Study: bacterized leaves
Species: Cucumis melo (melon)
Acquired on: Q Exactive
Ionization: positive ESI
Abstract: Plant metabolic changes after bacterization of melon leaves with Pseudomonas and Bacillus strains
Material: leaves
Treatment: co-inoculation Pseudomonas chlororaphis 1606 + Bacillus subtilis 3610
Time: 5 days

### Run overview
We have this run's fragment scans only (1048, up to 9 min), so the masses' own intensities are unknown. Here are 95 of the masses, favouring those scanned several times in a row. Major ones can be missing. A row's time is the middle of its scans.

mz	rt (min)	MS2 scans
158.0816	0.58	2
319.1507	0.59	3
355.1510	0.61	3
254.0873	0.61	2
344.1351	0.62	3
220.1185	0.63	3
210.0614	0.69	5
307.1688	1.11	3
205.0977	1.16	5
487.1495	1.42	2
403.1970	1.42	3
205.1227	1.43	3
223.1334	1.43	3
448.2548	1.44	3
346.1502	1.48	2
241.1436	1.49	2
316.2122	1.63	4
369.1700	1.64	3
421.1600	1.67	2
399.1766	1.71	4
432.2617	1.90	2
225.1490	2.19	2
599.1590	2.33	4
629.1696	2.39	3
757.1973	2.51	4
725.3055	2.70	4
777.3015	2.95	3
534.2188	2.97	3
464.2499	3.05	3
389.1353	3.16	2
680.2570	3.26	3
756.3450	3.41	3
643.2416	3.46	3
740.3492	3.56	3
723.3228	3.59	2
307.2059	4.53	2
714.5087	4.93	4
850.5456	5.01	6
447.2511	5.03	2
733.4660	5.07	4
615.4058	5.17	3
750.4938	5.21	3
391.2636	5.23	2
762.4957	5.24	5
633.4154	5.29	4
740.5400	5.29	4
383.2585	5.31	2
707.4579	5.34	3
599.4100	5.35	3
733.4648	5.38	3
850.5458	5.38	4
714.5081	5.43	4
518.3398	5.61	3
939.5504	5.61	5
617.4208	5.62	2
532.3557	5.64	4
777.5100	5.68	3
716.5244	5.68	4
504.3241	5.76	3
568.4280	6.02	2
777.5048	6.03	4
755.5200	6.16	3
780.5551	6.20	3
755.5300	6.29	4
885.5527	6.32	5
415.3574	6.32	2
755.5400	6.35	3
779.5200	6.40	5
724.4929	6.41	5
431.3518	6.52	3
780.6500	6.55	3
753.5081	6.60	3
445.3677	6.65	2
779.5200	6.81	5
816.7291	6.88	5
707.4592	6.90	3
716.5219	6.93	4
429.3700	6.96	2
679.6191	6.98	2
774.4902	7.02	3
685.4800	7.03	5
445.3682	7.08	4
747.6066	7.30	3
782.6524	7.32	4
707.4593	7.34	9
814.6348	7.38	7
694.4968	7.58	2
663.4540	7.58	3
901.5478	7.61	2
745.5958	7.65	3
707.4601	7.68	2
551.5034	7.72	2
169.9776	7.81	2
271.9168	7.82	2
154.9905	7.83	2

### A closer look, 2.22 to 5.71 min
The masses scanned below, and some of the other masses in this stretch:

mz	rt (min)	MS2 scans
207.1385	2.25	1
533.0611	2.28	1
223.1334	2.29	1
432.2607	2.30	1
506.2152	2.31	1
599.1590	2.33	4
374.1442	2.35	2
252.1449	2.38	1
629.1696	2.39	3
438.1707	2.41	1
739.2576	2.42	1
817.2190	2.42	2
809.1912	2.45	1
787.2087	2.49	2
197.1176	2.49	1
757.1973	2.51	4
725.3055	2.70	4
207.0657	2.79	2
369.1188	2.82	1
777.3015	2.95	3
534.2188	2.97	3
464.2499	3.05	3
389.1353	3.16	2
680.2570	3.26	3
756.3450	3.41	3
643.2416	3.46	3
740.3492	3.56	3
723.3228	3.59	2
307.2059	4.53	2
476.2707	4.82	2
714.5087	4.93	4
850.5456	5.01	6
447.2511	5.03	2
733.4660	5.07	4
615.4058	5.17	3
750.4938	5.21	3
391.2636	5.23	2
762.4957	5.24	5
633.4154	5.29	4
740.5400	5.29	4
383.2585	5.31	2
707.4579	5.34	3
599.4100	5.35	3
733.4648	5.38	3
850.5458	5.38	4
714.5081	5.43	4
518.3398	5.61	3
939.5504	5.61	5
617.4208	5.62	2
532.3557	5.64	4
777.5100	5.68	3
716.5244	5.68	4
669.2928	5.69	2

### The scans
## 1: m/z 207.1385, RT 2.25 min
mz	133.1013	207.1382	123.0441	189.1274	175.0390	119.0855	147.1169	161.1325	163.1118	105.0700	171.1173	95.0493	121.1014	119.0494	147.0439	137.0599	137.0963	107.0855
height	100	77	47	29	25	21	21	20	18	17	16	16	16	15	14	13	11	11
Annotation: Composition C13H19O2+; not identified further. Confidence 1.00.
Peaks: m/z 207.1382 C13H19O2+ precursor; m/z 189.1274 C13H17O+ loss of H2O; m/z 171.1173 C13H15+ loss of 2 H2O; m/z 163.1118 C11H15O+ loss of C2H4O; m/z 161.1325 C12H17+ loss of CH2O2; m/z 147.1169 C11H15+ loss of C2H4O2; m/z 137.0963 C9H13O+ loss of C4H6O; m/z 137.0599 C8H9O2+ loss of C5H10; m/z 133.1013 C10H13+ loss of C3H6O2; m/z 123.0441 C7H7O2+ loss of C6H12; m/z 121.1014 C9H13+ loss of C4H6O2; m/z 119.0855 C9H11+ loss of C4H8O2; m/z 119.0494 C8H7O+ loss of C5H12O; m/z 107.0855 C8H11+; m/z 105.0700 C8H9+; m/z 95.0493 C6H7O+

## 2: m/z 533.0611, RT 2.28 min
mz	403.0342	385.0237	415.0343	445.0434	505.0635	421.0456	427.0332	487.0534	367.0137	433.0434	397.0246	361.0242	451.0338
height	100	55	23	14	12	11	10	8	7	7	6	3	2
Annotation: Tentative formulas, best first: C14H22NaO20+, score 0.39; C20H21O15S+, score 0.16. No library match.

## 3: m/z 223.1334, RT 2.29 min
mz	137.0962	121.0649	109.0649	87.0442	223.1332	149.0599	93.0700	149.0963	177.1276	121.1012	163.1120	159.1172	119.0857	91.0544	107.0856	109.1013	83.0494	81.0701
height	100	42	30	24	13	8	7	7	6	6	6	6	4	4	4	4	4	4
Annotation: Composition C13H19O3+; not identified further. Confidence 1.00.
Peaks: m/z 223.1332 C13H19O3+ precursor; m/z 177.1276 C12H17O+ loss of CH2O2; m/z 163.1120 C11H15O+ loss of C2H4O2; m/z 159.1172 C12H15+ loss of CH2O2 + H2O; m/z 149.0963 C10H13O+ loss of C3H6O2; m/z 149.0599 C9H9O2+ loss of C4H10O; m/z 137.0962 C9H13O+ loss of C4H6O2; m/z 121.1012 C9H13+; m/z 121.0649 C8H9O+; m/z 119.0857 C9H11+; m/z 109.1013 C8H13+; m/z 109.0649 C7H9O+; m/z 107.0856 C8H11+; m/z 93.0700 C7H9+; m/z 91.0544 C7H7+; m/z 87.0442 C4H7O2+

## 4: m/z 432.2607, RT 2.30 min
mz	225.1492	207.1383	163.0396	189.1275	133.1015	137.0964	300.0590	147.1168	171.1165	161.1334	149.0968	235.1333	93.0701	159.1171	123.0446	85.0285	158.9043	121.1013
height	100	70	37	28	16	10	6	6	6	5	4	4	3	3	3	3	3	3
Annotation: Fragments with one fitting formula: 171.1165 C13H15+, 161.1334 C12H17+, 147.1168 C11H15+, 137.0964 C9H13O+, 133.1015 C10H13+. Tentative formulas, best first: C22H42NO3S2+, score 0.10. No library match.

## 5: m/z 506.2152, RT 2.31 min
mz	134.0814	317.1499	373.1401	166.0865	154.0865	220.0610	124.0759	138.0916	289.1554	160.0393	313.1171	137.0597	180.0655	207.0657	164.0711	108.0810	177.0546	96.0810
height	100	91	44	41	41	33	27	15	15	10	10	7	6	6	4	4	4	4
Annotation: Fragments with one fitting formula: 154.0865 C8H12NO2+, 138.0916 C8H12NO+, 134.0814 C5H12NO3+, 124.0759 C7H10NO+. No confident formula. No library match.

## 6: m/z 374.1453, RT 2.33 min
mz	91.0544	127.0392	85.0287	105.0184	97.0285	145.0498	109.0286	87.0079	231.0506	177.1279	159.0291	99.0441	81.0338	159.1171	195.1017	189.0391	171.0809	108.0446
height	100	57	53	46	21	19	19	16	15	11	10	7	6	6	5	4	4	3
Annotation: Tentatively O=C(O)CC(=O)OCC1OC(OCc2ccccc2)C(O)C(O)C1O or a related isomer (C16H20O9, [M+NH4]+). Confidence 0.56. Class: Organooxygen compounds.
Peaks: m/z 231.0506 C9H11O7+; m/z 195.1017 C11H15O3+; m/z 177.1279 C12H17O+; m/z 159.1171 C12H15+; m/z 159.0291 C6H7O5+; m/z 145.0498 C6H9O4+; m/z 127.0392 C6H7O3+; m/z 109.0286 C6H5O2+; m/z 105.0184 C3H5O4+; m/z 99.0441 C5H7O2+; m/z 97.0285 C5H5O2+; m/z 91.0544 C7H7+; m/z 87.0079 C3H3O3+; m/z 85.0287 C4H5O2+; m/z 81.0338 C5H5O+

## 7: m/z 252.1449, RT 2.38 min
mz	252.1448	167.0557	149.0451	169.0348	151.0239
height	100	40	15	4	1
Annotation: Reads as siloxane background ion. Confidence 0.95.

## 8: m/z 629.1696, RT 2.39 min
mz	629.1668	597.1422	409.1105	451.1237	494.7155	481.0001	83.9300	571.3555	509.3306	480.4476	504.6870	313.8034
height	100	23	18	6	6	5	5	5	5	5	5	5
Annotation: Tentative composition C25H34NaO17+. This scan alone may not settle the call. Confidence 0.79.
Peaks: m/z 629.1668 C25H34NaO17+ precursor; m/z 597.1422 C24H30NaO16+ loss of CH4O; m/z 409.1105 C17H22NaO10+

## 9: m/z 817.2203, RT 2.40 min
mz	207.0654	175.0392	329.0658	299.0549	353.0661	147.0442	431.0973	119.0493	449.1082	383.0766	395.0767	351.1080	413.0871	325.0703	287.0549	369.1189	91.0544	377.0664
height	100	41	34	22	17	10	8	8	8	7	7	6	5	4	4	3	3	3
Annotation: Tentatively 7-O-(6-sinapoylglucosyl)isoorientin, COc1cc(C=CC(=O)OCC2OC(Oc3cc4oc(-c5ccc(O)c(O)c5)cc(=O)c4c(O)c3C3OC(CO)C(O)C(O)C3O)C(O)C(O)C2O)cc(OC)c1O or a related isomer (C38H40O20, [M+H]+). Confidence 0.53. Class: Flavonoids.
Peaks: m/z 449.1082 C21H21O11+; m/z 431.0973 C21H19O10+; m/z 413.0871 C21H17O9+; m/z 395.0767 C21H15O8+; m/z 383.0766 C20H15O8+; m/z 353.0661 C19H13O7+; m/z 351.1080 C17H19O8+; m/z 329.0658 C17H13O7+; m/z 299.0549 C16H11O6+; m/z 207.0654 C11H11O4+; m/z 175.0392 C10H7O3+; m/z 147.0442 C9H7O2+; m/z 119.0493 C8H7O+
Structure candidates for C38H40O20 [M+H]+, most likely first: 7-O-(6-sinapoylglucosyl)isoorientin, COc1cc(C=CC(=O)OCC2OC(Oc3cc4oc(-c5ccc(O)c(O)c5)cc(=O)c4c(O)c3C3OC(CO)C(O)C(O)C3O)C(O)C(O)C2O)cc(OC)c1O, p=0.27; not listed, p=0.73

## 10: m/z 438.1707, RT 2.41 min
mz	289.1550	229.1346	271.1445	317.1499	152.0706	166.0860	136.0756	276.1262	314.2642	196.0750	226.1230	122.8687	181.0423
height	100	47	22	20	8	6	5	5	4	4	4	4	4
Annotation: Tentative formulas, best first: C20H28N3O6S+, score 0.28. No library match.

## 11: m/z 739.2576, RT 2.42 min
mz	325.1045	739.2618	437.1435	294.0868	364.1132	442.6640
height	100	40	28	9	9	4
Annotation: Tentative formulas, best first: C36H44NaO15+, score 0.35. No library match.

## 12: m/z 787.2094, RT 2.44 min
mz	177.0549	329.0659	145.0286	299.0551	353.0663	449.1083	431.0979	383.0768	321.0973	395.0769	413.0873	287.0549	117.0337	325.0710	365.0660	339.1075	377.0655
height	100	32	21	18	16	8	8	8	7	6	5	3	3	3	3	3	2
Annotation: COc1cc(C=CC(=O)OCC2OC(OC3C(c4c(O)cc5oc(-c6ccc(O)c(O)c6)cc(=O)c5c4O)OC(CO)C(O)C3O)C(O)C(O)C2O)ccc1O or a close isomer (C37H38O19, [M+H]+). Confidence 0.99. Class: Flavonoids.
Peaks: m/z 449.1083 C21H21O11+; m/z 431.0979 C21H19O10+; m/z 413.0873 C21H17O9+; m/z 395.0769 C21H15O8+; m/z 383.0768 C20H15O8+; m/z 353.0663 C19H13O7+; m/z 329.0659 C17H13O7+; m/z 321.0973 C16H17O7+; m/z 299.0551 C16H11O6+; m/z 177.0549 C10H9O3+; m/z 145.0286 C9H5O2+
Structure candidates for C37H38O19 [M+H]+, most likely first: COc1cc(C=CC(=O)OCC2OC(OC3C(c4c(O)cc5oc(-c6ccc(O)c(O)c6)cc(=O)c5c4O)OC(CO)C(O)C3O)C(O)C(O)C2O)ccc1O, p=0.19; 7-O-(6-feruoylglucosyl)isoorientin, COc1cc(C=CC(=O)OCC2OC(Oc3cc4oc(-c5ccc(O)c(O)c5)cc(=O)c4c(O)c3C3OC(CO)C(O)C(O)C3O)C(O)C(O)C2O)ccc1O, p=0.08; not listed, p=0.73

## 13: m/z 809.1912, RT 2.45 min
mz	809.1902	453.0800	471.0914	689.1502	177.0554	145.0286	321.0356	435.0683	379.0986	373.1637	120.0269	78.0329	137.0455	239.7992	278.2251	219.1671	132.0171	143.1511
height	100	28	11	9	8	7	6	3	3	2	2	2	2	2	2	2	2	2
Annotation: Elutes with scan 12, and the two masses fit one molecule, C37H38O19, as [M+H]+ there and [M+Na]+ here. COc1cc(C=CC(=O)OCC2OC(OC3C(c4c(O)cc5oc(-c6ccc(O)c(O)c6)cc(=O)c5c4O)OC(CO)C(O)C3O)C(O)C(O)C2O)ccc1O or a close isomer (C37H38O19, [M+Na]+). Confidence 0.95.
Peaks: m/z 809.1902 C37H38NaO19+ precursor; m/z 453.0800 C21H18NaO10+; m/z 435.0683 C21H16NaO9+; m/z 379.0986 C25H15O4+; m/z 177.0554 C10H9O3+; m/z 145.0286 C9H5O2+; m/z 137.0455 C4H9O5+
Structure candidates for C37H38O19 [M+Na]+, most likely first: COc1cc(C=CC(=O)OCC2OC(OC3C(c4c(O)cc5oc(-c6ccc(O)c(O)c6)cc(=O)c5c4O)OC(CO)C(O)C3O)C(O)C(O)C2O)ccc1O, p=0.23; not listed, p=0.77

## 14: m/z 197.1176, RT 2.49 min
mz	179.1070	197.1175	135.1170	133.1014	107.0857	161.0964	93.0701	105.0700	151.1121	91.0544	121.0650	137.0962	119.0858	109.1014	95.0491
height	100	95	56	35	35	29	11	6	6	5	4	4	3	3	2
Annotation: [M+H]+, C11H16O3, CC1(C)CC(O)CC2(C)OC(=O)C=C12, Loliolide [level 2] A positional isomer or stereoisomer could give the same spectrum.
Peaks: m/z 197.1175 C11H17O3+ precursor; m/z 179.1070 C11H15O2+ loss of H2O; m/z 161.0964 C11H13O+ loss of 2 H2O; m/z 151.1121 C10H15O+ loss of CH2O2; m/z 137.0962 C9H13O+ loss of C2H4O2; m/z 135.1170 C10H15+ loss of CH2O3; m/z 133.1014 C10H13+ loss of CH2O2 + H2O; m/z 121.0650 C8H9O+ loss of C3H8O2; m/z 119.0858 C9H11+ loss of C2H6O3; m/z 109.1014 C8H13+ loss of C3H4O3; m/z 107.0857 C8H11+ loss of C3H6O3; m/z 105.0700 C8H9+ loss of C3H8O3; m/z 95.0491 C6H7O+; m/z 93.0701 C7H9+; m/z 91.0544 C7H7+

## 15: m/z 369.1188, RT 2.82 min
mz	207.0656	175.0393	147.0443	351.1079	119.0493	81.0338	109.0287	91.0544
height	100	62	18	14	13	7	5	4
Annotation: Composition C17H21O9+; not identified further. Confidence 1.00. Class: Cinnamic acids and derivatives.
Peaks: m/z 351.1079 C17H19O8+ loss of H2O; m/z 207.0656 C11H11O4+; m/z 175.0393 C10H7O3+; m/z 147.0443 C9H7O2+; m/z 119.0493 C8H7O+; m/z 109.0287 C6H5O2+; m/z 81.0338 C5H5O+

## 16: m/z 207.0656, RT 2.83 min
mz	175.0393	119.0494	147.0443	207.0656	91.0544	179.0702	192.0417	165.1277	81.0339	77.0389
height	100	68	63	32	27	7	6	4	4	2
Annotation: Composition C11H11O4+; not identified further. Confidence 1.00. Class: Cinnamic acids and derivatives.
Peaks: m/z 207.0656 C11H11O4+ precursor; m/z 179.0702 C10H11O3+ loss of CO; m/z 175.0393 C10H7O3+ loss of CH4O; m/z 147.0443 C9H7O2+ loss of C2H4O2; m/z 119.0494 C8H7O+ loss of C3H4O3; m/z 91.0544 C7H7+

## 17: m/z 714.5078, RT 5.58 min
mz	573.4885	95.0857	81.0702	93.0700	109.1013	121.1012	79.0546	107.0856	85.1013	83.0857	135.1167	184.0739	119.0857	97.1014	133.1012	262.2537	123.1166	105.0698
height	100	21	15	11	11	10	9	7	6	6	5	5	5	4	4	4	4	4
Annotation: PE 34:3, C39H72NO8P, [M+H]+; phosphatidylethanolamine by its class-specific fragments.
Peaks: m/z 573.4885 C37H65O4+; m/z 135.1167 C10H15+; m/z 133.1012 C10H13+; m/z 121.1012 C9H13+; m/z 119.0857 C9H11+; m/z 109.1013 C8H13+; m/z 107.0856 C8H11+; m/z 97.1014 C7H13+; m/z 95.0857 C7H11+; m/z 93.0700 C7H9+; m/z 85.1013 C6H13+; m/z 83.0857 C6H11+; m/z 81.0702 C6H9+; m/z 79.0546 C6H7+

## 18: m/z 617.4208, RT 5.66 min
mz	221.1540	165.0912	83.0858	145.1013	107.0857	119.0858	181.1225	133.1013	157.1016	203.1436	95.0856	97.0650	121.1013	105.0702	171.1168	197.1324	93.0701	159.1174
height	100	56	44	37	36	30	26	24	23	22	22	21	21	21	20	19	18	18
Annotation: Tentative composition C40H57O5+. Confidence 0.88. Class: Prenol lipids.
Peaks: m/z 221.1540 C14H21O2+; m/z 203.1436 C14H19O+; m/z 197.1324 C15H17+; m/z 181.1225 C11H17O2+; m/z 171.1168 C13H15+; m/z 165.0912 C10H13O2+; m/z 159.1174 C12H15+; m/z 157.1016 C12H13+; m/z 145.1013 C11H13+; m/z 133.1013 C10H13+; m/z 121.1013 C9H13+; m/z 119.0858 C9H11+; m/z 107.0857 C8H11+; m/z 105.0702 C8H9+; m/z 97.0650 C6H9O+; m/z 95.0856 C7H11+; m/z 93.0701 C7H9+; m/z 83.0858 C6H11+

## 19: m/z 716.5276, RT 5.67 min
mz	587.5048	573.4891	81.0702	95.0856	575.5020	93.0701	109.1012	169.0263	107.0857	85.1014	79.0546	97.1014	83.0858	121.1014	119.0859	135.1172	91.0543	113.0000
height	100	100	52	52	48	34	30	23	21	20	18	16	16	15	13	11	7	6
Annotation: PE 34:2, C39H74NO8P, [M+H]+; phosphatidylethanolamine by its class-specific fragments.
Peaks: m/z 587.5048 C38H67O4+; m/z 575.5020 C37H67O4+; m/z 573.4891 C37H65O4+; m/z 169.0263 C4H10O5P+; m/z 135.1172 C10H15+; m/z 121.1014 C9H13+; m/z 119.0859 C9H11+; m/z 113.0000 CH6O4P+; m/z 109.1012 C8H13+; m/z 107.0857 C8H11+; m/z 97.1014 C7H13+; m/z 95.0856 C7H11+; m/z 93.0701 C7H9+; m/z 91.0543 C7H7+; m/z 85.1014 C6H13+; m/z 83.0858 C6H11+; m/z 81.0702 C6H9+; m/z 79.0546 C6H7+

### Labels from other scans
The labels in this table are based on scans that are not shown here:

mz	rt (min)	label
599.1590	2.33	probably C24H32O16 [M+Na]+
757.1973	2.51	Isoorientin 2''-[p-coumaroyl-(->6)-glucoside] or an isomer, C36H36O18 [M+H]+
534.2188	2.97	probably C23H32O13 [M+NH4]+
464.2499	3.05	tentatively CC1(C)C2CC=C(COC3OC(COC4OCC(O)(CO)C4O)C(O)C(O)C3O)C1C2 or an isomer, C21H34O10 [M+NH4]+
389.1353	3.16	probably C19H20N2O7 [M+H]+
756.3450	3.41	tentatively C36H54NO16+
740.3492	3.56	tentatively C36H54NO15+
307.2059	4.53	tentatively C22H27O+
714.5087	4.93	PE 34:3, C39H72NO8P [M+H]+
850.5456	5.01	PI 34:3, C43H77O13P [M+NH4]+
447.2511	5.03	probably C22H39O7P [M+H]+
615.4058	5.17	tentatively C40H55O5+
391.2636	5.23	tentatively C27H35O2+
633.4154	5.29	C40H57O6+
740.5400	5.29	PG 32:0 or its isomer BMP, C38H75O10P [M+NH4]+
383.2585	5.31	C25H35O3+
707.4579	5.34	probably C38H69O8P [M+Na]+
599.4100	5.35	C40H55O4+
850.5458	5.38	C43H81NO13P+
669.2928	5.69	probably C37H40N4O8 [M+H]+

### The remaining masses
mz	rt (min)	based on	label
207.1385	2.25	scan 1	C13H19O2+
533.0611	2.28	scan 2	not assigned
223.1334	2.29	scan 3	C13H19O3+
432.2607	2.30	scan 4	not assigned
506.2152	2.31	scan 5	not assigned
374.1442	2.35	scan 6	tentatively O=C(O)CC(=O)OCC1OC(OCc2ccccc2)C(O)C(O)C1O or an isomer, C16H20O9 [M+NH4]+
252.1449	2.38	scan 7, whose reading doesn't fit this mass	not assigned
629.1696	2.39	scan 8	tentatively C25H34NaO17+
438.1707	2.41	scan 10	not assigned
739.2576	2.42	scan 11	not assigned
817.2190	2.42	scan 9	tentatively 7-O-(6-sinapoylglucosyl)isoorientin or an isomer, C38H40O20 [M+H]+
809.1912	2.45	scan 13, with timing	probably [M+Na]+ of the molecule that gives 787.2087 (C37H38O19)
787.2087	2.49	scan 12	COc1cc(C=CC(=O)OCC2OC(OC3C(c4c(O)cc5oc(-c6ccc(O)c(O)c6)cc(=O)c5c4O)OC(CO)C(O)C3O)C(O)C(O)C2O)ccc1O or an isomer, C37H38O19 [M+H]+
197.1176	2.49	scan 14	putatively Loliolide, C11H16O3 [M+H]+
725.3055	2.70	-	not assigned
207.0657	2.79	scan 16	C11H11O4+
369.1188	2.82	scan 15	C17H21O9+
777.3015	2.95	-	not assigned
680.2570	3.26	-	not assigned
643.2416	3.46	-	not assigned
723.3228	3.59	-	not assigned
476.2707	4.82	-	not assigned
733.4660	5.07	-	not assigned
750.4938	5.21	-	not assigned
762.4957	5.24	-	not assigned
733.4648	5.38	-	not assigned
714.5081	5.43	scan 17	PE 34:3, C39H72NO8P [M+H]+
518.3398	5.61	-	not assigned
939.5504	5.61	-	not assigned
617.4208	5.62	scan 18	tentatively C40H57O5+
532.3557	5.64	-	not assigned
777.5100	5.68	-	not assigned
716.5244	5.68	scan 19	PE 34:2, C39H74NO8P [M+H]+

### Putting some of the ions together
- At 2.49 min, 2 masses probably come from one molecule, COc1cc(C=CC(=O)OCC2OC(OC3C(c4c(O)cc5oc(-c6ccc(O)c(O)c6)cc(=O)c5c4O)OC(CO)C(O)C3O)C(O)C(O)C2O)ccc1O or an isomer (C37H38O19): 787.2087 [M+H]+ and 809.1912 [M+Na]+.